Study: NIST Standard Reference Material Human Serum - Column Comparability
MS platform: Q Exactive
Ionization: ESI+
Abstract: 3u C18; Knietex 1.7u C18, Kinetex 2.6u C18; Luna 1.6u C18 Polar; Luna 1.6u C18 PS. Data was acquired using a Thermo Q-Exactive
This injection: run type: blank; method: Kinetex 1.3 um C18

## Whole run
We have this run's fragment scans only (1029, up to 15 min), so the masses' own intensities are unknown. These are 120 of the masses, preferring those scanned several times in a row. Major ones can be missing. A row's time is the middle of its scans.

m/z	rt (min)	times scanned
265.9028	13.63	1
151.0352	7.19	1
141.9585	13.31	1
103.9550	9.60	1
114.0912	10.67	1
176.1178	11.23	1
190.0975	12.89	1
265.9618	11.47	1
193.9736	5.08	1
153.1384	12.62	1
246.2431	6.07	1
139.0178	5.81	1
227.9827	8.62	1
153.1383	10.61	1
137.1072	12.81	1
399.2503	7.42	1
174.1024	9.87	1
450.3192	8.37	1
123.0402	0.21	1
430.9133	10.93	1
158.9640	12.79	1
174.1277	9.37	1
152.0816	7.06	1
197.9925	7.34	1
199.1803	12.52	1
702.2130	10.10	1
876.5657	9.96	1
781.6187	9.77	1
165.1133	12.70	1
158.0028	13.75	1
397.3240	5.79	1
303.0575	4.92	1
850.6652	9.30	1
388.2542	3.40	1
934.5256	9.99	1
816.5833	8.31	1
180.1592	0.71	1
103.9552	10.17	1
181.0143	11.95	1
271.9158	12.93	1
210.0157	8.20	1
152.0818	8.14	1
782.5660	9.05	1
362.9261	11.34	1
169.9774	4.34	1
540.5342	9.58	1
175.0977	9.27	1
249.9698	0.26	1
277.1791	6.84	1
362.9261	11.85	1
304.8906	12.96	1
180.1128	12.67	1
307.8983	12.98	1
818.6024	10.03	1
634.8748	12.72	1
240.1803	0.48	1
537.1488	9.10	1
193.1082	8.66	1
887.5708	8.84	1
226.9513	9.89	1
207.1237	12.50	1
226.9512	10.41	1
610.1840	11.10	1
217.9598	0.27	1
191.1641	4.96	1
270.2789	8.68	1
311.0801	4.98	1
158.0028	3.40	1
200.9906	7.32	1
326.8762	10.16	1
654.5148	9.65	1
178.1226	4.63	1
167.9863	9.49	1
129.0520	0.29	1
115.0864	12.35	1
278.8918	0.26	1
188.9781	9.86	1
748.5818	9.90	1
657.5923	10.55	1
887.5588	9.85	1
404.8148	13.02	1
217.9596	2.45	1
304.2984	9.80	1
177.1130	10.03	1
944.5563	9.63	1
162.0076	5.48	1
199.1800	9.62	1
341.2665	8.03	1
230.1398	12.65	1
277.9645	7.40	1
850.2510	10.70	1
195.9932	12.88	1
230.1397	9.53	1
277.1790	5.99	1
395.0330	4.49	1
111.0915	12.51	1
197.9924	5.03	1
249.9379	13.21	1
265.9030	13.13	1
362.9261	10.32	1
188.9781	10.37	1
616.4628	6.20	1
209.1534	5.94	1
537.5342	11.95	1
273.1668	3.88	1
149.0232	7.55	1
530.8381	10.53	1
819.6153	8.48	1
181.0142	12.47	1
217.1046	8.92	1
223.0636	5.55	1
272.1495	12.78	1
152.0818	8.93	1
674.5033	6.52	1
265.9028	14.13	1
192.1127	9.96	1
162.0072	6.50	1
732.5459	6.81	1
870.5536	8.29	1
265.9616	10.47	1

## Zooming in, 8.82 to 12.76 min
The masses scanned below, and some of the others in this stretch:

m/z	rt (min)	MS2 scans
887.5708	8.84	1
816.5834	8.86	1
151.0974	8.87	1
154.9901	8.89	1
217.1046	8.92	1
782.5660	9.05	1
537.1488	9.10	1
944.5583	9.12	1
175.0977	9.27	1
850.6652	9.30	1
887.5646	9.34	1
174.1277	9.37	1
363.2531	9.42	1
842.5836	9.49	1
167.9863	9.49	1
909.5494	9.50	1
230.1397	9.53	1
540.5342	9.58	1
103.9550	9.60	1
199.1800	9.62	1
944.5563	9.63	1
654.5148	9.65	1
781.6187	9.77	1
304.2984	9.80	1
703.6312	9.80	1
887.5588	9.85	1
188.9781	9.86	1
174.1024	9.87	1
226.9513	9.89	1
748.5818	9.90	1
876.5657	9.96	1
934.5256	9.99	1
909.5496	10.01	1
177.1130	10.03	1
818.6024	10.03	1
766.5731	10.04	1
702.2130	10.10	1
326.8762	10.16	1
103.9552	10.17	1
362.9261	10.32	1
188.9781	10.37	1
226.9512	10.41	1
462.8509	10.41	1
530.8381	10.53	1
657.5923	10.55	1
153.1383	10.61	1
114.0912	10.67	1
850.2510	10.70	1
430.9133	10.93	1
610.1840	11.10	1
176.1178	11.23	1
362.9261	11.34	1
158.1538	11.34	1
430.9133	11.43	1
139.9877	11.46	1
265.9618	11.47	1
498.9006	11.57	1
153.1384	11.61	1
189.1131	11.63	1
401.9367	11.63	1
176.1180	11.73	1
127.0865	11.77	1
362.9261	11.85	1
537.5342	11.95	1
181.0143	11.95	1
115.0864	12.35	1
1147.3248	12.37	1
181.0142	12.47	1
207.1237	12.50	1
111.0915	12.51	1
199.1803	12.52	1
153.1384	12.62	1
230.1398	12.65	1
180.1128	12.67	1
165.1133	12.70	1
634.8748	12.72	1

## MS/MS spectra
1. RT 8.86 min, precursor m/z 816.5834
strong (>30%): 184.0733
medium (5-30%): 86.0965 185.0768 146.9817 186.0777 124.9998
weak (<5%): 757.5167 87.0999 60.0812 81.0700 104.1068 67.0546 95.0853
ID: Tentative composition C46H84NNaO7P+. Class: Glycerophospholipids.
Fragment ions:
- 86.0965: C5H12N+
- 146.9817: C2H5NaO4P+

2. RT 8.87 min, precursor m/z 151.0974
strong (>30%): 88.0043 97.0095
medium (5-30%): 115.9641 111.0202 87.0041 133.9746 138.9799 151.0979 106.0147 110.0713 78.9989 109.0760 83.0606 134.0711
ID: Tentative composition C7H11N4+. Another ion of the same compound would help confirm this. Much of the strong signal is not assigned to this ion.

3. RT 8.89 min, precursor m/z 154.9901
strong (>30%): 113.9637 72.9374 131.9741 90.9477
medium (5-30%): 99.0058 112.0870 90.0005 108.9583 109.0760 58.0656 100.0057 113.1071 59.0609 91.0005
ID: Likely inorganic or metal-containing ion.

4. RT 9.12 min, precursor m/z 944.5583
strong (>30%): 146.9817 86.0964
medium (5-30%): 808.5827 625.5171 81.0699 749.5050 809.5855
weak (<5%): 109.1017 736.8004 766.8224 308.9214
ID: Unknown.

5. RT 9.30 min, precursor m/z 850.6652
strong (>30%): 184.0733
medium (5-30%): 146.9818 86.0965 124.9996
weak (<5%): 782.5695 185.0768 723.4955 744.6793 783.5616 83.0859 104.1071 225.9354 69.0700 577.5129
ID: Likely the lipid PC O-42:5 (C50H92NO7P, [M+H]+).
Fragment ions:
- 86.0965: C5H12N+
- 124.9996: C2H6O4P+
- 184.0733: C5H15NO4P+

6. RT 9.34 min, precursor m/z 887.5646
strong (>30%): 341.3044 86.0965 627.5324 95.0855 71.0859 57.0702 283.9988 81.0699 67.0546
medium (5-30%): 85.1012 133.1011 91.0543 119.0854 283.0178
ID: Unassigned.

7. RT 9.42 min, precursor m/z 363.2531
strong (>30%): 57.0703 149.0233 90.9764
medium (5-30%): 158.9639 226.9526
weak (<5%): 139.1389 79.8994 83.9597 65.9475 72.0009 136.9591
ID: Tentative composition C22H35O4+. A better scan would help confirm this.
Ranked candidates for C22H34O4 [M+H]+:
- Diisoheptyl phthalate, CC(C)CCCCOC(=O)c1ccccc1C(=O)OCCCCC(C)C: 0.15
- Diheptyl phthalate, CCCCCCCOC(=O)c1ccccc1C(=O)OCCCCCCC: 0.11
- none of these: 0.74
Fragment ions:
- 57.0703: C4H9+
- 149.0233: C8H5O3+

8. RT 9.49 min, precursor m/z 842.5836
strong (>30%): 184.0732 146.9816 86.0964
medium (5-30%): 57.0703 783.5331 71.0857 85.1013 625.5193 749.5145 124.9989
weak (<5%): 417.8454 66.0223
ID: A weak lead: PC 38:4;O2, C46H84NO10P, [M+H]+.
Fragment ions:
- 57.0703: C4H9+
- 71.0857: C5H11+
- 85.1013: C6H13+
- 86.0964: C5H12N+
- 124.9989: C2H6O4P+
- 184.0732: C5H15NO4P+
- 749.5145: C43H74O8P+

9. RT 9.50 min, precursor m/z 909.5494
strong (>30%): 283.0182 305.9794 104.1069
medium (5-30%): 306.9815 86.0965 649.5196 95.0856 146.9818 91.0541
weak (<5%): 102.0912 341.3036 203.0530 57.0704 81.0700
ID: Not annotated.

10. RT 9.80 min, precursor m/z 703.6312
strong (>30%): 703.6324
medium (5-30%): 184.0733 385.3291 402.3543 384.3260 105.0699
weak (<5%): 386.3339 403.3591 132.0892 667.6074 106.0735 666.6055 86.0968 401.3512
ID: No annotation.

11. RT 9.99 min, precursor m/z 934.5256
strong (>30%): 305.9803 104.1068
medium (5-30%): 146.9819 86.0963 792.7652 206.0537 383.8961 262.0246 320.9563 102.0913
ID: Unknown.

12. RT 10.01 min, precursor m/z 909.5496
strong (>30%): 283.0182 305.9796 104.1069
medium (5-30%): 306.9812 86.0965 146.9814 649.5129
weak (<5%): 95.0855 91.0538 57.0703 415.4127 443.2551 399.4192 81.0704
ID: No confident match or formula.

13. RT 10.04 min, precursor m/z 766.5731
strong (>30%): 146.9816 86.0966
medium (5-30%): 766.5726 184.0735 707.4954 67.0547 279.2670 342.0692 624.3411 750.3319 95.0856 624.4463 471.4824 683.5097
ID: Tentative composition C44H81NO7P+. Another ion of the same compound would help confirm this. Much of the strong signal is not assigned to this ion.

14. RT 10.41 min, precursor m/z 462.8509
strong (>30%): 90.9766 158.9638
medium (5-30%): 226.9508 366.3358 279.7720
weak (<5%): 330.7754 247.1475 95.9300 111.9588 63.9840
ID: Likely salt cluster ion: C4H8O10Cl2Na6K+.

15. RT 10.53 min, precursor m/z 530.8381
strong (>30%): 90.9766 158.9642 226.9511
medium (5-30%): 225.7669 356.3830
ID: Likely salt cluster ion: C5H9O12Cl2Na7K+.

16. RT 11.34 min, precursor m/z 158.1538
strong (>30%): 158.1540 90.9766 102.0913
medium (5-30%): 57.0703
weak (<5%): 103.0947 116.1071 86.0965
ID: Likely formula C9H19NO ([M+H]+, ion C9H20NO+).

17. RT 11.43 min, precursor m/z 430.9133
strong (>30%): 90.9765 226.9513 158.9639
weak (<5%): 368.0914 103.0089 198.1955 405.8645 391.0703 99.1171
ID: Likely salt cluster ion.

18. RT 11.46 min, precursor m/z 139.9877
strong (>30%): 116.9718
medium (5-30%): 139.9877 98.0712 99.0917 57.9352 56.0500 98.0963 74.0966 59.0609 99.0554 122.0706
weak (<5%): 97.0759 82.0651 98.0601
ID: Likely nickel adduct ion: NiC4H6N2+.

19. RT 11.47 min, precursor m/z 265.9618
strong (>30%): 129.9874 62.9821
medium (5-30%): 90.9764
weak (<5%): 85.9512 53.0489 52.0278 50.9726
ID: Likely inorganic or metal-containing ion.

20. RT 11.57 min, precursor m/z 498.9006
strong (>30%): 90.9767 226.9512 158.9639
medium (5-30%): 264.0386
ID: Likely salt cluster ion.

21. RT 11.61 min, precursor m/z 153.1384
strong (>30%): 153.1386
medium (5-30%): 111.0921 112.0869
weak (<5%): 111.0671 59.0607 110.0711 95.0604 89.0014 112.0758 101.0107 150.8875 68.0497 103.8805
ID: Composition C9H17N2+; not identified further. A better scan would help confirm this.

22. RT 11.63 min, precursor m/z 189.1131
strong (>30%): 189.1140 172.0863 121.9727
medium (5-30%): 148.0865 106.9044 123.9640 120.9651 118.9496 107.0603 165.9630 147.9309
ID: Composition C10H13N4+; not identified further.

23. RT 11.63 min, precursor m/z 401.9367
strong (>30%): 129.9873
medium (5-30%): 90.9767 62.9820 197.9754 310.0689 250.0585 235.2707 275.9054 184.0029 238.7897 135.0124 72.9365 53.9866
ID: Likely inorganic or metal-containing ion.

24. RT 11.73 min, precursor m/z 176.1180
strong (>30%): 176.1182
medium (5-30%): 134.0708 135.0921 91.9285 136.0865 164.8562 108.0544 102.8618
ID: Tentative composition C10H14N3+.
Fragment ions:
- 134.0708: C7H8N3+
- 135.0921: C8H11N2+
- 136.0865: C7H10N3+
- 176.1182: C10H14N3+ precursor

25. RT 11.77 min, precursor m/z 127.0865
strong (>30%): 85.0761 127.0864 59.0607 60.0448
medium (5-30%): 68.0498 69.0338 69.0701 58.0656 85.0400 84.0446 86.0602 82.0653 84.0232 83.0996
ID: Likely formula C6H10N2O ([M+H]+, ion C6H11N2O+).
Ranked candidates for C6H10N2O [M+H]+:
- 2,4-dimethyl-4,5-dihydro-1H-pyrimidin-6-one, CC1=NC(C)CC(=O)N1: 0.45
- 2-methyl-1,4,5,6-tetrahydro-1,3-diazepin-7-one, CC1=NCCCC(=O)N1: 0.06
- none of these: 0.49
Fragment ions:
- 58.0656: C3H8N+
- 59.0607: C2H7N2+
- 60.0448: C2H6NO+
- 68.0498: C4H6N+
- 69.0338: C4H5O+
- 69.0701: C5H9+
- 82.0653: C5H8N+
- 84.0446: C4H6NO+
- 85.0400: C3H5N2O+
- 85.0761: C4H9N2+
- 86.0602: C4H8NO+
- 127.0864: C6H11N2O+ precursor

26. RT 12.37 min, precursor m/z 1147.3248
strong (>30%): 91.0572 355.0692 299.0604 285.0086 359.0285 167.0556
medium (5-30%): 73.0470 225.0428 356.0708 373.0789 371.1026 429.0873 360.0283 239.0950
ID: Likely siloxane background ion.

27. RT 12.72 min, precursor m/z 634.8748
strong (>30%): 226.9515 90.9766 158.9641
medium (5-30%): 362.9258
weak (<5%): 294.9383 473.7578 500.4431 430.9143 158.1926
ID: Likely salt cluster ion.

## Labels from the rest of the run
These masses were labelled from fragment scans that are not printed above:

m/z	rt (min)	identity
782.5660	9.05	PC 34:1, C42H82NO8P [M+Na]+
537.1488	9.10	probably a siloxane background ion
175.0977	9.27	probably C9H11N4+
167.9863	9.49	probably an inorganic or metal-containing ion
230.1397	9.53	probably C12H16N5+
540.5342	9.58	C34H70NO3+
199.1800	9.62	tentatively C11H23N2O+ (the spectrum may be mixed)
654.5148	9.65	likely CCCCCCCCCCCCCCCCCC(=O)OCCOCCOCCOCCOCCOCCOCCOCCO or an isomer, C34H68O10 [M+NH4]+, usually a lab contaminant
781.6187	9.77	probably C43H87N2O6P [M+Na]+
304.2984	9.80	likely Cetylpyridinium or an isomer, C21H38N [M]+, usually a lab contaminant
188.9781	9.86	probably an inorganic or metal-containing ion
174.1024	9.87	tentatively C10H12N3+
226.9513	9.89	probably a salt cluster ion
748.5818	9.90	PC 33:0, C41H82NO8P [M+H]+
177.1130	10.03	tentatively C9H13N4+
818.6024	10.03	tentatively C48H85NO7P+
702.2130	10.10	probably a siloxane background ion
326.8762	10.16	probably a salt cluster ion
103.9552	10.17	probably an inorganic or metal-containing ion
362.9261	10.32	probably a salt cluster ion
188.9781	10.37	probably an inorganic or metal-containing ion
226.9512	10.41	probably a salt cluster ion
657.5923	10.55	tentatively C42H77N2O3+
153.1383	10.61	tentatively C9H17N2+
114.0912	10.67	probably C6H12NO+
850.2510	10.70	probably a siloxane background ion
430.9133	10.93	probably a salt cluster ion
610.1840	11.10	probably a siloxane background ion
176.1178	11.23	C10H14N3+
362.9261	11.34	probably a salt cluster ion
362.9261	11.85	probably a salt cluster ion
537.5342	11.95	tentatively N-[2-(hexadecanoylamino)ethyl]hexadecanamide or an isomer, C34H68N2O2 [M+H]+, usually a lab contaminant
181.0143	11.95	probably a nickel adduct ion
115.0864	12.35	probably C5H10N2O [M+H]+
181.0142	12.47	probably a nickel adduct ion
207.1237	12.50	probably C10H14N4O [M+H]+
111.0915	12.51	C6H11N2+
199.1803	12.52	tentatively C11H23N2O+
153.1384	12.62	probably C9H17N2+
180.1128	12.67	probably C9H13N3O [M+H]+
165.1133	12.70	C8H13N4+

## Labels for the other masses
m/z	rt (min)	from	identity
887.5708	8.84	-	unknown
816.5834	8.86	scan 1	tentatively C46H84NNaO7P+
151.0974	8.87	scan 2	tentatively C7H11N4+ (the spectrum may be mixed)
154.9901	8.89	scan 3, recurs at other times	probably an inorganic or metal-containing ion (perhaps background, or a peak's tail)
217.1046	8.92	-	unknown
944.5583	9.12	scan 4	unknown
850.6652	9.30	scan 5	likely PC O-42:5, C50H92NO7P [M+H]+
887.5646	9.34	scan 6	unknown
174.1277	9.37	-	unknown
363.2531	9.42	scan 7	tentatively C22H35O4+
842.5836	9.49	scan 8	tentatively PC 38:4;O2, C46H84NO10P [M+H]+
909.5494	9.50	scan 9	unknown
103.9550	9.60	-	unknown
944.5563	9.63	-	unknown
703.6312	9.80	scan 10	unknown
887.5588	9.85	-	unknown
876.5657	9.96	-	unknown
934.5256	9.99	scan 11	unknown
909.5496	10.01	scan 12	unknown
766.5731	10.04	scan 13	tentatively C44H81NO7P+ (the spectrum may be mixed)
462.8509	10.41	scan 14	probably a salt cluster ion
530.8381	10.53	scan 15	probably a salt cluster ion
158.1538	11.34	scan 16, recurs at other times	probably C9H19NO [M+H]+ (perhaps background, or a peak's tail)
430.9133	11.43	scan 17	probably a salt cluster ion
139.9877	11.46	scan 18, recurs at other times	probably a nickel adduct ion (perhaps background, or a peak's tail)
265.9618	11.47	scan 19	probably an inorganic or metal-containing ion
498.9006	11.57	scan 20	probably a salt cluster ion
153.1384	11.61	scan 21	probably C9H17N2+
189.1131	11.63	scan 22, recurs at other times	probably C10H13N4+ (perhaps background, or a peak's tail)
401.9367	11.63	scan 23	probably an inorganic or metal-containing ion
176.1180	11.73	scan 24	tentatively C10H14N3+
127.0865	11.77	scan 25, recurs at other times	probably C6H10N2O [M+H]+ (perhaps background, or a peak's tail)
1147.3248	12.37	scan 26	probably a siloxane background ion
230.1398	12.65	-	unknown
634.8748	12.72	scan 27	probably a salt cluster ion